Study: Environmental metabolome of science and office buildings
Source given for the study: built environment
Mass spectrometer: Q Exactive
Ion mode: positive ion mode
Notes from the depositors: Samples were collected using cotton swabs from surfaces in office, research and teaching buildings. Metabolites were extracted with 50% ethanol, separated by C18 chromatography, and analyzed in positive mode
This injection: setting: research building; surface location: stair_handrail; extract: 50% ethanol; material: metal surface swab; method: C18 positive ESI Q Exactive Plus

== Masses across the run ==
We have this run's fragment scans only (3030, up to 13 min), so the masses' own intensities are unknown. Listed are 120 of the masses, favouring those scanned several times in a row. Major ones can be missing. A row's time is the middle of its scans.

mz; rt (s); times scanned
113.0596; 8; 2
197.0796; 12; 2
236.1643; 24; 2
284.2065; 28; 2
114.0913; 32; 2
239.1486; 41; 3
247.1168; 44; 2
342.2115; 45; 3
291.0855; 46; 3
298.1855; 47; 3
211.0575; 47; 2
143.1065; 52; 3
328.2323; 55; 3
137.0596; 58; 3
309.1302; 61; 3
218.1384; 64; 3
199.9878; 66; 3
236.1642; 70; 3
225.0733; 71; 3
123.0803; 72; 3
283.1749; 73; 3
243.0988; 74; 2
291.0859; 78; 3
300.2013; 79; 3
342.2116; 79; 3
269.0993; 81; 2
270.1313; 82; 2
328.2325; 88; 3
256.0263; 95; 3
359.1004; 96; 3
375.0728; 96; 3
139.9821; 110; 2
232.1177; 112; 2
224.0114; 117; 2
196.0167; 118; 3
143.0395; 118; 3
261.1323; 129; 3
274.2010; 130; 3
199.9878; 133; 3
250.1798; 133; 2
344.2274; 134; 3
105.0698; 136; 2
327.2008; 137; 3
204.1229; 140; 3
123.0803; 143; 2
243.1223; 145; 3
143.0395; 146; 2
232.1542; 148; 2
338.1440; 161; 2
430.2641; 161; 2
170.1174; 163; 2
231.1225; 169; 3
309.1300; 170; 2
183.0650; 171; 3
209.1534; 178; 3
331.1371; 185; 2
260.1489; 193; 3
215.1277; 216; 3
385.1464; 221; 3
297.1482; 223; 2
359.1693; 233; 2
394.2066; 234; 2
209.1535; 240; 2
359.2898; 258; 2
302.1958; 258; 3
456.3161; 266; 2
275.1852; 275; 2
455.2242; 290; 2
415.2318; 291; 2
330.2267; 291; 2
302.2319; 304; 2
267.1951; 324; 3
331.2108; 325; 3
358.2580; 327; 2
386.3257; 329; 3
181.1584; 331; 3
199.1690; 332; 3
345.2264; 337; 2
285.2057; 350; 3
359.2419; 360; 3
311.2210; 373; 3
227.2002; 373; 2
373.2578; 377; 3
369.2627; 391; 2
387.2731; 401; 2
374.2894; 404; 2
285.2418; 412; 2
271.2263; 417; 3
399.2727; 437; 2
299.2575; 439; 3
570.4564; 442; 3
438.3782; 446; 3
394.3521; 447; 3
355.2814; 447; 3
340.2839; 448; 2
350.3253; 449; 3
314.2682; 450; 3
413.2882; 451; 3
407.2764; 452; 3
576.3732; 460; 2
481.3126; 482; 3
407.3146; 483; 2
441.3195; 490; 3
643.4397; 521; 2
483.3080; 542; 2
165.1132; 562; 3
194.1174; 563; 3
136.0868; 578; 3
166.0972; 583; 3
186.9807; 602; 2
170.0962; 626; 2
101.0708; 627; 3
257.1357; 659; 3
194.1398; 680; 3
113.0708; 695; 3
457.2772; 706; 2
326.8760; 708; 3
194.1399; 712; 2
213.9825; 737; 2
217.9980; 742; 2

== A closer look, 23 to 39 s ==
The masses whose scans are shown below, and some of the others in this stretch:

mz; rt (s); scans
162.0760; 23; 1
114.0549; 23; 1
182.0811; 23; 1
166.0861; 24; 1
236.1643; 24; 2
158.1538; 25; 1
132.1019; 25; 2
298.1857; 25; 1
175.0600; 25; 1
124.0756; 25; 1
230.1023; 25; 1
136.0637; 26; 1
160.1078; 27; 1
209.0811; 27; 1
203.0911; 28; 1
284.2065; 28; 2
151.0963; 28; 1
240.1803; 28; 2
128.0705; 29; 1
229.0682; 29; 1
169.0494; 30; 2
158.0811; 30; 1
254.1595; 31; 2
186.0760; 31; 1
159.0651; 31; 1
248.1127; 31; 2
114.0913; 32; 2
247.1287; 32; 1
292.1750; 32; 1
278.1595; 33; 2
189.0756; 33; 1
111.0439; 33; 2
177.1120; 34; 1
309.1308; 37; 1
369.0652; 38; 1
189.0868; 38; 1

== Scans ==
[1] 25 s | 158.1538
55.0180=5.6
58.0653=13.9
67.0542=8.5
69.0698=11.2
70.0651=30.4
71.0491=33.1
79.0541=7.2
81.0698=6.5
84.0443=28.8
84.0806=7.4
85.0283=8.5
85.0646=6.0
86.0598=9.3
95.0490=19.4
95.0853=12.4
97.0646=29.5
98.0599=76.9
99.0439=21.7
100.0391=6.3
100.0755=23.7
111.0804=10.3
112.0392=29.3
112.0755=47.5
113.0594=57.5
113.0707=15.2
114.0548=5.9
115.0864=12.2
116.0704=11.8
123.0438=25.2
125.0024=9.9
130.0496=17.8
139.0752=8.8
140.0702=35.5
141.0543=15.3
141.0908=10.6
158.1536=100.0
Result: Best ion formula, uncertain: C9H20NO+. Some main peaks are unassigned, so the spectrum may be mixed.

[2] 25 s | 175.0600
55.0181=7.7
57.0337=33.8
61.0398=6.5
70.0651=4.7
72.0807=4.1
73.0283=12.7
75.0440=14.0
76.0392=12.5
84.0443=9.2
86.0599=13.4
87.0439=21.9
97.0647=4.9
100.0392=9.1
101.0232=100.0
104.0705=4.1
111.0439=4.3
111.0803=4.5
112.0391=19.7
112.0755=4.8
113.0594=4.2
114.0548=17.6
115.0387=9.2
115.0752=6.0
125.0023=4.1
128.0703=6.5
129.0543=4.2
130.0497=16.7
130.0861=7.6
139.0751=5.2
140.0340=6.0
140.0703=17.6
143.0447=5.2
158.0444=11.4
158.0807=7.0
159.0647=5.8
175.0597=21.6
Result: Best ion formula, uncertain: C7H11O5+.
Fragment ions: m/z 175.0597 C7H11O5+ (precursor); m/z 129.0543 C6H9O3+ (CH2O2 lost); m/z 115.0387 C5H7O3+ (C2H4O2 lost); m/z 113.0594 C6H9O2+ (CH2O3 lost); m/z 111.0439 C6H7O2+ (CH2O2 + H2O lost); m/z 101.0232 C4H5O3+ (C3H6O2 lost); m/z 97.0647 C6H9O+ (CH2O4 lost); m/z 87.0439 C4H7O2+ (C3H4O3 lost); m/z 75.0440 C3H7O2+; m/z 73.0283 C3H5O2+; m/z 57.0337 C3H5O+; m/z 55.0181 C3H3O+

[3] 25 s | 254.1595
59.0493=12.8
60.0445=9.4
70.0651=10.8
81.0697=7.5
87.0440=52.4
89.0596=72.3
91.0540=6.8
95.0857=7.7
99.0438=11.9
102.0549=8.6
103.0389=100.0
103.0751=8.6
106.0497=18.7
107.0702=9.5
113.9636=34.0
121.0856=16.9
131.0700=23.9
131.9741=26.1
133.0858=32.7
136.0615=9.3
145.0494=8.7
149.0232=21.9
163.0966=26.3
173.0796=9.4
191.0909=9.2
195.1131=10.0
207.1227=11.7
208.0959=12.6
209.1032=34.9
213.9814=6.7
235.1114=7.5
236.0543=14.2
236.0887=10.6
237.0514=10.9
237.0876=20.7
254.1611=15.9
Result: Best ion formula, uncertain: C10H24NO6+.
Fragment ions: m/z 254.1611 C10H24NO6+ (precursor); m/z 207.1227 C9H19O5+ (CH5NO lost); m/z 191.0909 C8H15O5+; m/z 163.0966 C7H15O4+ (C3H9NO2 lost); m/z 133.0858 C6H13O3+; m/z 131.0700 C6H11O3+; m/z 121.0856 C5H13O3+; m/z 107.0702 C4H11O3+; m/z 103.0751 C5H11O2+; m/z 103.0389 C4H7O3+; m/z 99.0438 C5H7O2+; m/z 95.0857 C7H11+; m/z 91.0540 C7H7+; m/z 89.0596 C4H9O2+; m/z 87.0440 C4H7O2+; m/z 81.0697 C6H9+; m/z 59.0493 C3H7O+

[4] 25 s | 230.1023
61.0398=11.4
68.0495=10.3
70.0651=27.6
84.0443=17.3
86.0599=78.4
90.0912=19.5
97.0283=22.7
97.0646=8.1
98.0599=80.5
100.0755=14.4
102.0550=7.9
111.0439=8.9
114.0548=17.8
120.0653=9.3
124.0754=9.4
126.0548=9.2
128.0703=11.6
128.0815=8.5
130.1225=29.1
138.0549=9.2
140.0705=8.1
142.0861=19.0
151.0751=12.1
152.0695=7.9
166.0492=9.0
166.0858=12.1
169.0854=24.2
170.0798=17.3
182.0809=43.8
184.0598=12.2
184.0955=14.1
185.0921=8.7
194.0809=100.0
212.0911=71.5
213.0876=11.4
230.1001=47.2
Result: Ion formula C10H16NO5+; adduct and structure open.
Fragment ions: m/z 230.1001 C10H16NO5+ (precursor); m/z 212.0911 C10H14NO4+ (H2O lost); m/z 194.0809 C10H12NO3+ (2 H2O lost); m/z 184.0598 C8H10NO4+ (C2H6O lost); m/z 182.0809 C9H12NO3+ (CH4O2 lost); m/z 169.0854 C9H13O3+ (CH3NO2 lost); m/z 166.0858 C9H12NO2+ (CH2O2 + H2O lost); m/z 166.0492 C8H8NO3+; m/z 152.0695 C8H10NO2+ (C2H6O3 lost); m/z 151.0751 C9H11O2+ (CH5NO3 lost); m/z 142.0861 C7H12NO2+ (C3H4O3 lost); m/z 140.0705 C7H10NO2+ (C3H6O3 lost); m/z 138.0549 C7H8NO2+ (C3H8O3 lost); m/z 130.1225 C7H16NO+ (C3O4 lost); m/z 128.0703 C6H10NO2+; m/z 126.0548 C6H8NO2+; m/z 124.0754 C7H10NO+; m/z 120.0653 C4H10NO3+; m/z 114.0548 C5H8NO2+; m/z 111.0439 C6H7O2+; m/z 102.0550 C4H8NO2+; m/z 100.0755 C5H10NO+; m/z 98.0599 C5H8NO+; m/z 97.0646 C6H9O+; m/z 97.0283 C5H5O2+; m/z 90.0912 C4H12NO+; m/z 86.0599 C4H8NO+; m/z 84.0443 C4H6NO+; m/z 70.0651 C4H8N+; m/z 68.0495 C4H6N+

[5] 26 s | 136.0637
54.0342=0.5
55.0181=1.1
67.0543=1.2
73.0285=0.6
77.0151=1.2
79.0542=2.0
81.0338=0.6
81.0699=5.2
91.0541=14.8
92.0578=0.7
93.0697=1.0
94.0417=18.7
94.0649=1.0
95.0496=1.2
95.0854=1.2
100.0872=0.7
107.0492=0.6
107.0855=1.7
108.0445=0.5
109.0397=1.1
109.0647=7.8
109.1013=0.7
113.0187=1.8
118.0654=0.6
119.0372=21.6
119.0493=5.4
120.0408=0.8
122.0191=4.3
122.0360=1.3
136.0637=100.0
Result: Precursor loses NH3 to 119.0372. By mass alone: 95.0496 C6H7O+, 91.0541 C7H7+, 79.0542 C6H7+, 67.0543 C5H7+. Commonly read as 91.0541 (benzyl or tropylium), though other structures fit.

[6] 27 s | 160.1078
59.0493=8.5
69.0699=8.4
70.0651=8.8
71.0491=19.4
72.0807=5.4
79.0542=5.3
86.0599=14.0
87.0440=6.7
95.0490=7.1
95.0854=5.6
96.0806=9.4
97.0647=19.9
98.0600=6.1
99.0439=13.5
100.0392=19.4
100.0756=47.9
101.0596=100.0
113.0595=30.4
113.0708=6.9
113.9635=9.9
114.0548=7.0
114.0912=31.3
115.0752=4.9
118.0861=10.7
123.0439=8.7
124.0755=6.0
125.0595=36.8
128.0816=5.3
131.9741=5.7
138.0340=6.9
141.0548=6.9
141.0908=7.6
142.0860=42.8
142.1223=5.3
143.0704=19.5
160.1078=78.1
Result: Ion C6H14N3O2+, likely [M+H]+ of C6H13N3O2; structure open.
Ranked candidates for C6H13N3O2 [M+H]+: 8% Guanidinobutyric acid methyl ester, COC(=O)CCCNC(=N)N; 7% delta-guanidinovaleric acid, N=C(N)NCCCCC(=O)O; 85% something else
Fragment ions: m/z 160.1078 C6H14N3O2+ (precursor); m/z 128.0816 C5H10N3O+ (CH4O lost); m/z 118.0861 C5H12NO2+ (CH2N2 lost); m/z 114.0548 C5H8NO2+ (CH6N2 lost); m/z 113.0708 C5H9N2O+ (CH5NO lost); m/z 101.0596 C5H9O2+ (CH5N3 lost); m/z 100.0756 C5H10NO+ (CH4N2O lost); m/z 100.0392 C4H6NO2+ (C2H8N2 lost); m/z 99.0439 C5H7O2+ (CH7N3 lost); m/z 98.0600 C5H8NO+ (CH6N2O lost); m/z 87.0440 C4H7O2+ (C2H7N3 lost); m/z 86.0599 C4H8NO+ (C2H6N2O lost); m/z 72.0807 C4H10N+ (C2H4N2O2 lost); m/z 71.0491 C4H7O+ (C2H7N3O lost); m/z 70.0651 C4H8N+ (C2H6N2O2 lost); m/z 69.0699 C5H9+ (CH5N3O2 lost); m/z 59.0493 C3H7O+

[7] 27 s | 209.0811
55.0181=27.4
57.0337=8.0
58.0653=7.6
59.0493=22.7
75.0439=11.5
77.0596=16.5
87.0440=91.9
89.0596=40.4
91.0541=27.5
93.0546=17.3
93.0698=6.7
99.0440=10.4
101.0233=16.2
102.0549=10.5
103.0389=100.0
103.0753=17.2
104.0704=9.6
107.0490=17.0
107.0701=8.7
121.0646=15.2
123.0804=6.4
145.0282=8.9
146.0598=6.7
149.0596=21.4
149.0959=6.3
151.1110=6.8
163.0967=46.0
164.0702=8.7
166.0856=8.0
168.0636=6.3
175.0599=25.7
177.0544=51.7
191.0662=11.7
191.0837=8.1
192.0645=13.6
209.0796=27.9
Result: Best ion formula, uncertain: C11H13O4+.
Fragment ions: m/z 209.0796 C11H13O4+ (precursor); m/z 177.0544 C10H9O3+ (CH4O lost); m/z 149.0596 C9H9O2+ (C2H4O2 lost); m/z 145.0282 C9H5O2+; m/z 123.0804 C8H11O+ (C3H2O3 lost); m/z 121.0646 C8H9O+ (C3H4O3 lost); m/z 107.0490 C7H7O+; m/z 103.0389 C4H7O3+; m/z 101.0233 C4H5O3+; m/z 99.0440 C5H7O2+; m/z 93.0698 C7H9+; m/z 93.0546 C3H9O3+; m/z 91.0541 C7H7+; m/z 89.0596 C4H9O2+; m/z 87.0440 C4H7O2+; m/z 77.0596 C3H9O2+; m/z 75.0439 C3H7O2+; m/z 59.0493 C3H7O+; m/z 57.0337 C3H5O+; m/z 55.0181 C3H3O+

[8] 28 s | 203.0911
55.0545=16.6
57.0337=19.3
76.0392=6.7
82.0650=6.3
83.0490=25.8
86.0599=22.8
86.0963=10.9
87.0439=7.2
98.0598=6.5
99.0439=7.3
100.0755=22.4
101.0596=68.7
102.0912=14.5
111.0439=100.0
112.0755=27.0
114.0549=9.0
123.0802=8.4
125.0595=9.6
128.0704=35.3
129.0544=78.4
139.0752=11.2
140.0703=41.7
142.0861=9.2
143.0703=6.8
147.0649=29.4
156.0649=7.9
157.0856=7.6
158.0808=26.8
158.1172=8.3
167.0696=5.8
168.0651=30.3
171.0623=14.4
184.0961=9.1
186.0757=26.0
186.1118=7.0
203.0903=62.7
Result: Precursor loses CH2O2 + H2O to 139.0752, C6H10O4 to 57.0337. By mass alone: 158.0808 C7H12NO3+, 157.0856 C8H13O3+, 147.0649 C6H11O4+, 143.0703 C7H11O3+, 142.0861 C7H12NO2+, 140.0703 C7H10NO2+, 129.0544 C6H9O3+, 128.0704 C6H10NO2+, 125.0595 C7H9O2+, 123.0802 C8H11O+, 112.0755 C6H10NO+, 111.0439 C6H7O2+, 101.0596 C5H9O2+, 100.0755 C5H10NO+, 99.0439 C5H7O2+, 98.0598 C5H8NO+, 87.0439 C4H7O2+, 86.0599 C4H8NO+, 83.0490 C5H7O+, 82.0650 C5H8N+, 57.0337 C3H5O+, 55.0545 C4H7+.

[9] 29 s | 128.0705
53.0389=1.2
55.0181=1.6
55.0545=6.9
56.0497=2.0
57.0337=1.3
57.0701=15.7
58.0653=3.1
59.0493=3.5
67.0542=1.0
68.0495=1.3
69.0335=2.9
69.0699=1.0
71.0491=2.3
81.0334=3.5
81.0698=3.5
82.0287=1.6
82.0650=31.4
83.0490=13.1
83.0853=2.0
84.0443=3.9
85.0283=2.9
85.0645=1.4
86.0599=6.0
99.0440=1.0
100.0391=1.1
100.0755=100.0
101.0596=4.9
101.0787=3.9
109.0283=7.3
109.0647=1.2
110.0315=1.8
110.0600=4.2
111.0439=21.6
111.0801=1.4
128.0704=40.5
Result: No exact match. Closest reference: 5-aminolevulinic acid, NCC(=O)CCC(=O)O ([M+H-H2O]+ 114.0550), shifted by +14.0157 (+CH2). Ion formula C6H10NO2+. The formula is firmer than the structure.
Fragment ions: m/z 128.0704 C6H10NO2+ (precursor); m/z 111.0439 C6H7O2+ (NH3 lost); m/z 110.0600 C6H8NO+ (H2O lost); m/z 100.0755 C5H10NO+ (CO lost); m/z 86.0599 C4H8NO+ (C2H2O lost); m/z 84.0443 C4H6NO+ (C2H4O lost); m/z 83.0490 C5H7O+ (CH3NO lost); m/z 82.0650 C5H8N+ (CH2O2 lost); m/z 69.0335 C4H5O+ (C2H5NO lost); m/z 68.0495 C4H6N+ (C2H4O2 lost); m/z 67.0542 C5H7+ (CH3NO2 lost); m/z 58.0653 C3H8N+ (C3H2O2 lost); m/z 56.0497 C3H6N+ (C3H4O2 lost); m/z 55.0181 C3H3O+ (C3H7NO lost); m/z 53.0389 C4H5+ (C2H5NO2 lost)

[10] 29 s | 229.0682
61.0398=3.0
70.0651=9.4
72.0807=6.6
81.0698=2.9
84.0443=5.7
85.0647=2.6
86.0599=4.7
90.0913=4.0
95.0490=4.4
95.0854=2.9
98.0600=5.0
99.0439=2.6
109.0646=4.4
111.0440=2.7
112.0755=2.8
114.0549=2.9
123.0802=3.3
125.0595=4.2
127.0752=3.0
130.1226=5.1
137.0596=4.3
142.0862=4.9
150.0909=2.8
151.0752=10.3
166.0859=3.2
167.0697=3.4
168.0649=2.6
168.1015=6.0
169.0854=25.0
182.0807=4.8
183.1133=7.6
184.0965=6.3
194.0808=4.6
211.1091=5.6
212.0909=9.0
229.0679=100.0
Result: By mass alone: 127.0752 C7H11O2+, 99.0439 C5H7O2+, 98.0600 C5H8NO+, 86.0599 C4H8NO+, 85.0647 C5H9O+, 84.0443 C4H6NO+, 70.0651 C4H8N+. Commonly read as 84.0443 (glutamate or glutamine fragment), 70.0651 (proline immonium), though other structures fit.

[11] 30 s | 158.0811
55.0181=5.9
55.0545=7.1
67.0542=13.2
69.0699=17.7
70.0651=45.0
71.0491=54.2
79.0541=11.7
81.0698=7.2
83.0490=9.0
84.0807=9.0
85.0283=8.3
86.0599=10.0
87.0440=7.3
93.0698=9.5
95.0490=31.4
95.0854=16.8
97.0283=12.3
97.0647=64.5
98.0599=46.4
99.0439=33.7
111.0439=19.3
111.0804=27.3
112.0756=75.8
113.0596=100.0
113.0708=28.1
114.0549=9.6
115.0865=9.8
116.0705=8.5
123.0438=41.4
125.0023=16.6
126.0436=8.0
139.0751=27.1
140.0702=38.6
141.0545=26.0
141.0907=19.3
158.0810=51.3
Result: Ion formula C7H12NO3+; adduct and structure open.
Fragment ions: m/z 158.0810 C7H12NO3+ (precursor); m/z 141.0545 C7H9O3+ (NH3 lost); m/z 140.0702 C7H10NO2+ (H2O lost); m/z 123.0438 C7H7O2+ (H2O + NH3 lost); m/z 116.0705 C5H10NO2+ (C2H2O lost); m/z 114.0549 C5H8NO2+ (C2H4O lost); m/z 113.0596 C6H9O2+ (CH3NO lost); m/z 112.0756 C6H10NO+ (CH2O2 lost); m/z 111.0439 C6H7O2+ (CH5NO lost); m/z 99.0439 C5H7O2+ (C2H5NO lost); m/z 98.0599 C5H8NO+ (C2H4O2 lost); m/z 97.0647 C6H9O+ (CH3NO2 lost); m/z 97.0283 C5H5O2+ (C2H7NO lost); m/z 95.0490 C6H7O+ (CH5NO2 lost); m/z 87.0440 C4H7O2+ (C3H5NO lost); m/z 86.0599 C4H8NO+ (C3H4O2 lost); m/z 85.0283 C4H5O2+ (C3H7NO lost); m/z 84.0807 C5H10N+ (C2H2O3 lost); m/z 83.0490 C5H7O+ (C2H5NO2 lost); m/z 81.0698 C6H9+ (CH3NO3 lost); m/z 79.0541 C6H7+ (CH5NO3 lost); m/z 71.0491 C4H7O+ (C3H5NO2 lost); m/z 70.0651 C4H8N+ (C3H4O3 lost); m/z 69.0699 C5H9+ (C2H3NO3 lost); m/z 67.0542 C5H7+ (C2H5NO3 lost); m/z 55.0545 C4H7+; m/z 55.0181 C3H3O+

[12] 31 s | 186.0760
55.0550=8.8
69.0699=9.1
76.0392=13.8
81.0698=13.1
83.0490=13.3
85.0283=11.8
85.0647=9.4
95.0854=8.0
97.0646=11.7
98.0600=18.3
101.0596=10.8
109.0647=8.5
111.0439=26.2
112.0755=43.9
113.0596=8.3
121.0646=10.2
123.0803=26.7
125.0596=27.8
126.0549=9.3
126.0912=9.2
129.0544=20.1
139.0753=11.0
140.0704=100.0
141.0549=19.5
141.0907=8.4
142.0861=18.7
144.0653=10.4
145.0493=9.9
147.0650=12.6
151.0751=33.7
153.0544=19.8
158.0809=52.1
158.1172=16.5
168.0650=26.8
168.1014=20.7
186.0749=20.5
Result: Ion formula C8H12NO4+; adduct and structure open.
Fragment ions: m/z 186.0749 C8H12NO4+ (precursor); m/z 168.0650 C8H10NO3+ (H2O lost); m/z 158.0809 C7H12NO3+ (CO lost); m/z 147.0650 C6H11O4+ (C2HN lost); m/z 145.0493 C6H9O4+ (C2H3N lost); m/z 144.0653 C6H10NO3+ (C2H2O lost); m/z 142.0861 C7H12NO2+ (CO2 lost); m/z 141.0549 C7H9O3+ (CH3NO lost); m/z 140.0704 C7H10NO2+ (CH2O2 lost); m/z 129.0544 C6H9O3+ (C2H3NO lost); m/z 126.0549 C6H8NO2+ (C2H4O2 lost); m/z 125.0596 C7H9O2+ (CH3NO2 lost); m/z 113.0596 C6H9O2+ (C2H3NO2 lost); m/z 112.0755 C6H10NO+ (C2H2O3 lost); m/z 111.0439 C6H7O2+ (C2H5NO2 lost); m/z 109.0647 C7H9O+ (CH3NO3 lost); m/z 101.0596 C5H9O2+ (C3H3NO2 lost); m/z 98.0600 C5H8NO+ (C3H4O3 lost); m/z 97.0646 C6H9O+ (C2H3NO3 lost); m/z 95.0854 C7H11+ (CHNO4 lost); m/z 85.0647 C5H9O+; m/z 85.0283 C4H5O2+; m/z 83.0490 C5H7O+; m/z 81.0698 C6H9+; m/z 76.0392 C2H6NO2+; m/z 69.0699 C5H9+; m/z 55.0550 C4H7+

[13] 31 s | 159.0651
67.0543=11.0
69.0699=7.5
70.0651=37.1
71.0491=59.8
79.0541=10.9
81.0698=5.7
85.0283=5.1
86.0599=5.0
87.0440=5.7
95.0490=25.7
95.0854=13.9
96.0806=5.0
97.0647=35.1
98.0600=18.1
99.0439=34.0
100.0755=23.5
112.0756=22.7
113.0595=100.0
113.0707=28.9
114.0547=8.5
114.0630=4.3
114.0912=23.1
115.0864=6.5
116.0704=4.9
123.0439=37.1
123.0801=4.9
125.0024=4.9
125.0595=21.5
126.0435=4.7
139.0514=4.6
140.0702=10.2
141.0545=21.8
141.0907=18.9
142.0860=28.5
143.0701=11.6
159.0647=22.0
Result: Precursor loses 2 H2O to 123.0439, CH2O2 to 113.0595, C2H4O2 to 99.0439, CH2O2 + H2O to 95.0490. By mass alone: 143.0701 C7H11O3+, 141.0545 C7H9O3+, 125.0595 C7H9O2+, 114.0547 C5H8NO2+, 113.0707 C5H9N2O+, 113.0595 C6H9O2+, 99.0439 C5H7O2+, 98.0600 C5H8NO+, 97.0647 C6H9O+, 95.0490 C6H7O+, 87.0440 C4H7O2+, 86.0599 C4H8NO+, 85.0283 C4H5O2+, 81.0698 C6H9+, 79.0541 C6H7+, 71.0491 C4H7O+, 69.0699 C5H9+, 67.0543 C5H7+.

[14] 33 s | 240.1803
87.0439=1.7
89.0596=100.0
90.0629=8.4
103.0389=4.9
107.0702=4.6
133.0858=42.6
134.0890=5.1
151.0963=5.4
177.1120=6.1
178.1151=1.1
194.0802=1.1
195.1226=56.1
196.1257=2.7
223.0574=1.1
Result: [M+NH4]+ of C10H22O5, probably 3,6,9,12-Tetraoxatetradecan-1-ol, CCOCCOCCOCCOCCO. Class: Organooxygen compounds.
Ranked candidates for C10H22O5 [M+NH4]+: 76% 3,6,9,12-Tetraoxatetradecan-1-ol, CCOCCOCCOCCOCCO; 24% something else
Fragment ions: m/z 195.1226 C8H19O5+ (C2H7N lost); m/z 177.1120 C8H17O4+; m/z 151.0963 C6H15O4+ from *OCCOCCOCCO; m/z 107.0702 C4H11O3+ from *OCCOCCO; m/z 103.0389 C4H7O3+; m/z 89.0596 C4H9O2+

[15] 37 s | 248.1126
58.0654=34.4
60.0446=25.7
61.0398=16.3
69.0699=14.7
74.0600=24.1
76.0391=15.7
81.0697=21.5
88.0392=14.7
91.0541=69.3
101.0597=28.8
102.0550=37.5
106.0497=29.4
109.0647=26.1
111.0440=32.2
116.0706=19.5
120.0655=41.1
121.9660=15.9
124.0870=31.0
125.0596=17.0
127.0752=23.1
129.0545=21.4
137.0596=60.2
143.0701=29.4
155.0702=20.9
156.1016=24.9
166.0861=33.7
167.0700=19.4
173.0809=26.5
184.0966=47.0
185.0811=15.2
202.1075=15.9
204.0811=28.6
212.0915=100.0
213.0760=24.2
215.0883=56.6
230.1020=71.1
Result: Ion C10H18NO6+, likely [M+H]+ of C10H17NO6; structure open.
Ranked candidates for C10H17NO6 [M+H]+: 5% O=C(O)CCCCCC(=O)NC(CO)C(=O)O (in silico); 3% CC(CCC(=O)O)C(=O)NC(C(=O)O)C(C)O; 3% CC(O)C(NC(=O)CCCCC(=O)O)C(=O)O (in silico); 89% something else
Fragment ions: m/z 230.1020 C10H16NO5+ (H2O lost); m/z 213.0760 C10H13O5+ (H2O + NH3 lost); m/z 212.0915 C10H14NO4+ (2 H2O lost); m/z 202.1075 C9H16NO4+ (CH2O2 lost); m/z 185.0811 C9H13O4+ (CH5NO2 lost); m/z 184.0966 C9H14NO3+ (CH2O2 + H2O lost); m/z 173.0809 C8H13O4+ (C2H5NO2 lost); m/z 167.0700 C9H11O3+; m/z 166.0861 C9H12NO2+; m/z 156.1016 C8H14NO2+ (C2H4O4 lost); m/z 155.0702 C8H11O3+ (C2H7NO3 lost); m/z 143.0701 C7H11O3+; m/z 137.0596 C8H9O2+; m/z 129.0545 C6H9O3+; m/z 127.0752 C7H11O2+; m/z 125.0596 C7H9O2+; m/z 120.0655 C4H10NO3+; m/z 116.0706 C5H10NO2+; m/z 111.0440 C6H7O2+; m/z 109.0647 C7H9O+; m/z 106.0497 C3H8NO3+; m/z 102.0550 C4H8NO2+; m/z 101.0597 C5H9O2+; m/z 91.0541 C7H7+; m/z 88.0392 C3H6NO2+; m/z 81.0697 C6H9+; m/z 76.0391 C2H6NO2+; m/z 74.0600 C3H8NO+; m/z 69.0699 C5H9+; m/z 60.0446 C2H6NO+; m/z 58.0654 C3H8N+

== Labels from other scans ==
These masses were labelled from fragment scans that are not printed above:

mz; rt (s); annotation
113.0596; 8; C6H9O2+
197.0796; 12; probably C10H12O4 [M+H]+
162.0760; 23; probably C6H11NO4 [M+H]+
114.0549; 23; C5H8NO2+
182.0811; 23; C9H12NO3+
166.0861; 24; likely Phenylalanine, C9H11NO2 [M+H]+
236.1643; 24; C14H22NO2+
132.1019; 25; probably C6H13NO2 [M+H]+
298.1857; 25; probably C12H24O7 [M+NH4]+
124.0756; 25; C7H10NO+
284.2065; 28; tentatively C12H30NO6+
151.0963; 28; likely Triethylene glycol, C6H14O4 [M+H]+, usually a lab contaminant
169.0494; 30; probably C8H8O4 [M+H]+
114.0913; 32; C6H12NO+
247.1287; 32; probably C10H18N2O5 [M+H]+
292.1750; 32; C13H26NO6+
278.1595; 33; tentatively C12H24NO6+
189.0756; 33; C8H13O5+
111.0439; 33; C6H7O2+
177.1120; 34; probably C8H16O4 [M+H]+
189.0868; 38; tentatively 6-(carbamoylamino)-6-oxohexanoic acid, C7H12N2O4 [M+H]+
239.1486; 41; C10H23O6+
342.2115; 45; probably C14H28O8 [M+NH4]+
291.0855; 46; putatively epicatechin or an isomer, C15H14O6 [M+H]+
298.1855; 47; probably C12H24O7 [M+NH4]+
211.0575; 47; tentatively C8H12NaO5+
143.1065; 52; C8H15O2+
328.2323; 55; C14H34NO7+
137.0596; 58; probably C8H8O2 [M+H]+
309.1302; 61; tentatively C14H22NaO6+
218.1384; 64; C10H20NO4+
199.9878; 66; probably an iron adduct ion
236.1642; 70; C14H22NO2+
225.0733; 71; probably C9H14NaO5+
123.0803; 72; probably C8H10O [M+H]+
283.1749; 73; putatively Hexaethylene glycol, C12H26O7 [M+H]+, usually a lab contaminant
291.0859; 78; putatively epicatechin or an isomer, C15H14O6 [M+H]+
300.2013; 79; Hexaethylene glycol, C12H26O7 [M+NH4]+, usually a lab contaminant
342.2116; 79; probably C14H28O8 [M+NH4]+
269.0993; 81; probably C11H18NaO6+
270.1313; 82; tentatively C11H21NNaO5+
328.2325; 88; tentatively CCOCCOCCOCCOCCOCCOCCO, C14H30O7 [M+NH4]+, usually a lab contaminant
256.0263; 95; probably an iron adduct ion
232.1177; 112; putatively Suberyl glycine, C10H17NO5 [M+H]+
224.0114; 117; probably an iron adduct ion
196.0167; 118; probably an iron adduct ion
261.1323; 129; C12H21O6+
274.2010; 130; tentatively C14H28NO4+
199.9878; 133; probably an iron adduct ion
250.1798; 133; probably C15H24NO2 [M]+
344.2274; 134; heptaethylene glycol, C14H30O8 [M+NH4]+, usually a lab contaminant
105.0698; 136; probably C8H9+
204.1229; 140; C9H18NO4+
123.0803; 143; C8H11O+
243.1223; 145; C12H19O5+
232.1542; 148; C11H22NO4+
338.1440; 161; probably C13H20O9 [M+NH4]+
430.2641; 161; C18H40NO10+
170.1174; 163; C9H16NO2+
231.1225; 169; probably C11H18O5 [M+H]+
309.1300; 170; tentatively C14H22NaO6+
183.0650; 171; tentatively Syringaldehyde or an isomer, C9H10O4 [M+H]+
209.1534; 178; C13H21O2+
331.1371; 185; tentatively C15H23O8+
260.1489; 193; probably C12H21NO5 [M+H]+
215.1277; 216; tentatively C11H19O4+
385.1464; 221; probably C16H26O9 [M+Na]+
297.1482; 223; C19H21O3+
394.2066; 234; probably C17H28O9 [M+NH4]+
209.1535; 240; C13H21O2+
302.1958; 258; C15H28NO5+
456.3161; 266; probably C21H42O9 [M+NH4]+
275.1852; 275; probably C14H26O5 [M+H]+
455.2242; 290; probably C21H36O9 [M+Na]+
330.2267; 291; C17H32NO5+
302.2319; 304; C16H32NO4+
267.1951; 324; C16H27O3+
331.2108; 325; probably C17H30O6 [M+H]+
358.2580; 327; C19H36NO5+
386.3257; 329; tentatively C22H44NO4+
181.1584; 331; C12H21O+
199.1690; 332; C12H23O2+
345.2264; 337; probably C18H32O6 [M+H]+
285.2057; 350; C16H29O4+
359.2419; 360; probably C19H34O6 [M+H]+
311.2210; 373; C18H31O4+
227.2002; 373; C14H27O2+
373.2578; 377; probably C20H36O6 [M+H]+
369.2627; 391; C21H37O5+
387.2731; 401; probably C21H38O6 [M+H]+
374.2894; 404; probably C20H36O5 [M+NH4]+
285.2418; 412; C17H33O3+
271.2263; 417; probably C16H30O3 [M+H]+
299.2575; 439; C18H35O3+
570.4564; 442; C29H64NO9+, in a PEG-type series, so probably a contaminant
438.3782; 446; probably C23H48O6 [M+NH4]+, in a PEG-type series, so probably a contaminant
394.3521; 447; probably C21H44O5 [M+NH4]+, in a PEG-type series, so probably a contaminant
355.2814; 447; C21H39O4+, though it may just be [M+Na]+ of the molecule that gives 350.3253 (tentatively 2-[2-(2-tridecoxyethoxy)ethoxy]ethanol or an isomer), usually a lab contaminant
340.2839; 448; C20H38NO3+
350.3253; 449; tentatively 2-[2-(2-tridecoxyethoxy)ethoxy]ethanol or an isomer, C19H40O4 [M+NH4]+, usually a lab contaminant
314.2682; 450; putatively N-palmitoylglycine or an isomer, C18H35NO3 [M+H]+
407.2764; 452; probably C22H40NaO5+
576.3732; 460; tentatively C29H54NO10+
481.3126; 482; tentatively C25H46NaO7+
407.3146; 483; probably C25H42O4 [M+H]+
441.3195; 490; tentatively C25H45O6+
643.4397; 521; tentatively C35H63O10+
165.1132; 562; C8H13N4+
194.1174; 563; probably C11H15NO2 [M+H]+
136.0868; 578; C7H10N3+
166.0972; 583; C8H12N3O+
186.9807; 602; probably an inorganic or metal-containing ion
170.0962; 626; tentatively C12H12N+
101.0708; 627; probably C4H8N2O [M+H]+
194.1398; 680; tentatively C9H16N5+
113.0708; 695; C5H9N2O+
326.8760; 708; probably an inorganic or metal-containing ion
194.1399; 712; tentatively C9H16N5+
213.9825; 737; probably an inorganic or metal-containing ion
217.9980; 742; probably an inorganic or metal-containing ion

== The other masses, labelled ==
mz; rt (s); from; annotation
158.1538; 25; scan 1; tentatively C9H20NO+ (the spectrum may be mixed)
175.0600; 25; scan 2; tentatively C7H11O5+
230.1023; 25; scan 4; C10H16NO5+
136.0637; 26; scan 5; not assigned
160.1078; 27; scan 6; probably C6H13N3O2 [M+H]+
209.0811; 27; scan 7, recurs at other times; tentatively C11H13O4+ (perhaps background, or a peak's tail)
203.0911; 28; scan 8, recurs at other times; not assigned (perhaps background, or a peak's tail)
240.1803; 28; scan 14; likely 3,6,9,12-Tetraoxatetradecan-1-ol, C10H22O5 [M+NH4]+, usually a lab contaminant
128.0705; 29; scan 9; C6H10NO2+
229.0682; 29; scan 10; not assigned
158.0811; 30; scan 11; C7H12NO3+
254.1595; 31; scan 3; tentatively C10H24NO6+
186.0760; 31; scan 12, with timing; probably [M+NH4]+ of the molecule that gives 169.0494 (C8H8O4)
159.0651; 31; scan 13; not assigned
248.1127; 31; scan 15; probably C10H17NO6 [M+H]+
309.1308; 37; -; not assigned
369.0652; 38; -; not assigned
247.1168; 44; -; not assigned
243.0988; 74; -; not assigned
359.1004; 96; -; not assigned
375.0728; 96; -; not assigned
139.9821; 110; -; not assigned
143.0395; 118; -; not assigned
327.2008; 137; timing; probably [M+H]+ of the molecule that gives 344.2274 (heptaethylene glycol), usually a lab contaminant
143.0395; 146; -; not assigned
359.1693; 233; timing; probably [M+H-H2O]+ of the molecule that gives 394.2066 (C17H28O9)
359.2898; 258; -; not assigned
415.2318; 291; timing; probably [M+H-H2O]+ of the molecule that gives 455.2242 (C21H36O9)
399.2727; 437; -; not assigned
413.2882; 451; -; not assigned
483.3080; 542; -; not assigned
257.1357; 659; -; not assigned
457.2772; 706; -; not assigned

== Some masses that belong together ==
- At 30 s, 2 masses probably come from one molecule, C8H8O4: 169.0494 [M+H]+ and 186.0760 [M+NH4]+.
- At 134 s, 2 masses probably come from one molecule, heptaethylene glycol (C14H30O8), usually a lab contaminant: 344.2274 [M+NH4]+ and 327.2008 [M+H]+.
- At 234 s, 2 masses probably come from one molecule, C17H28O9: 394.2066 [M+NH4]+ and 359.1693 [M+H-H2O]+.
- At 290 s, 2 masses probably come from one molecule, C21H36O9: 455.2242 [M+Na]+ and 415.2318 [M+H-H2O]+.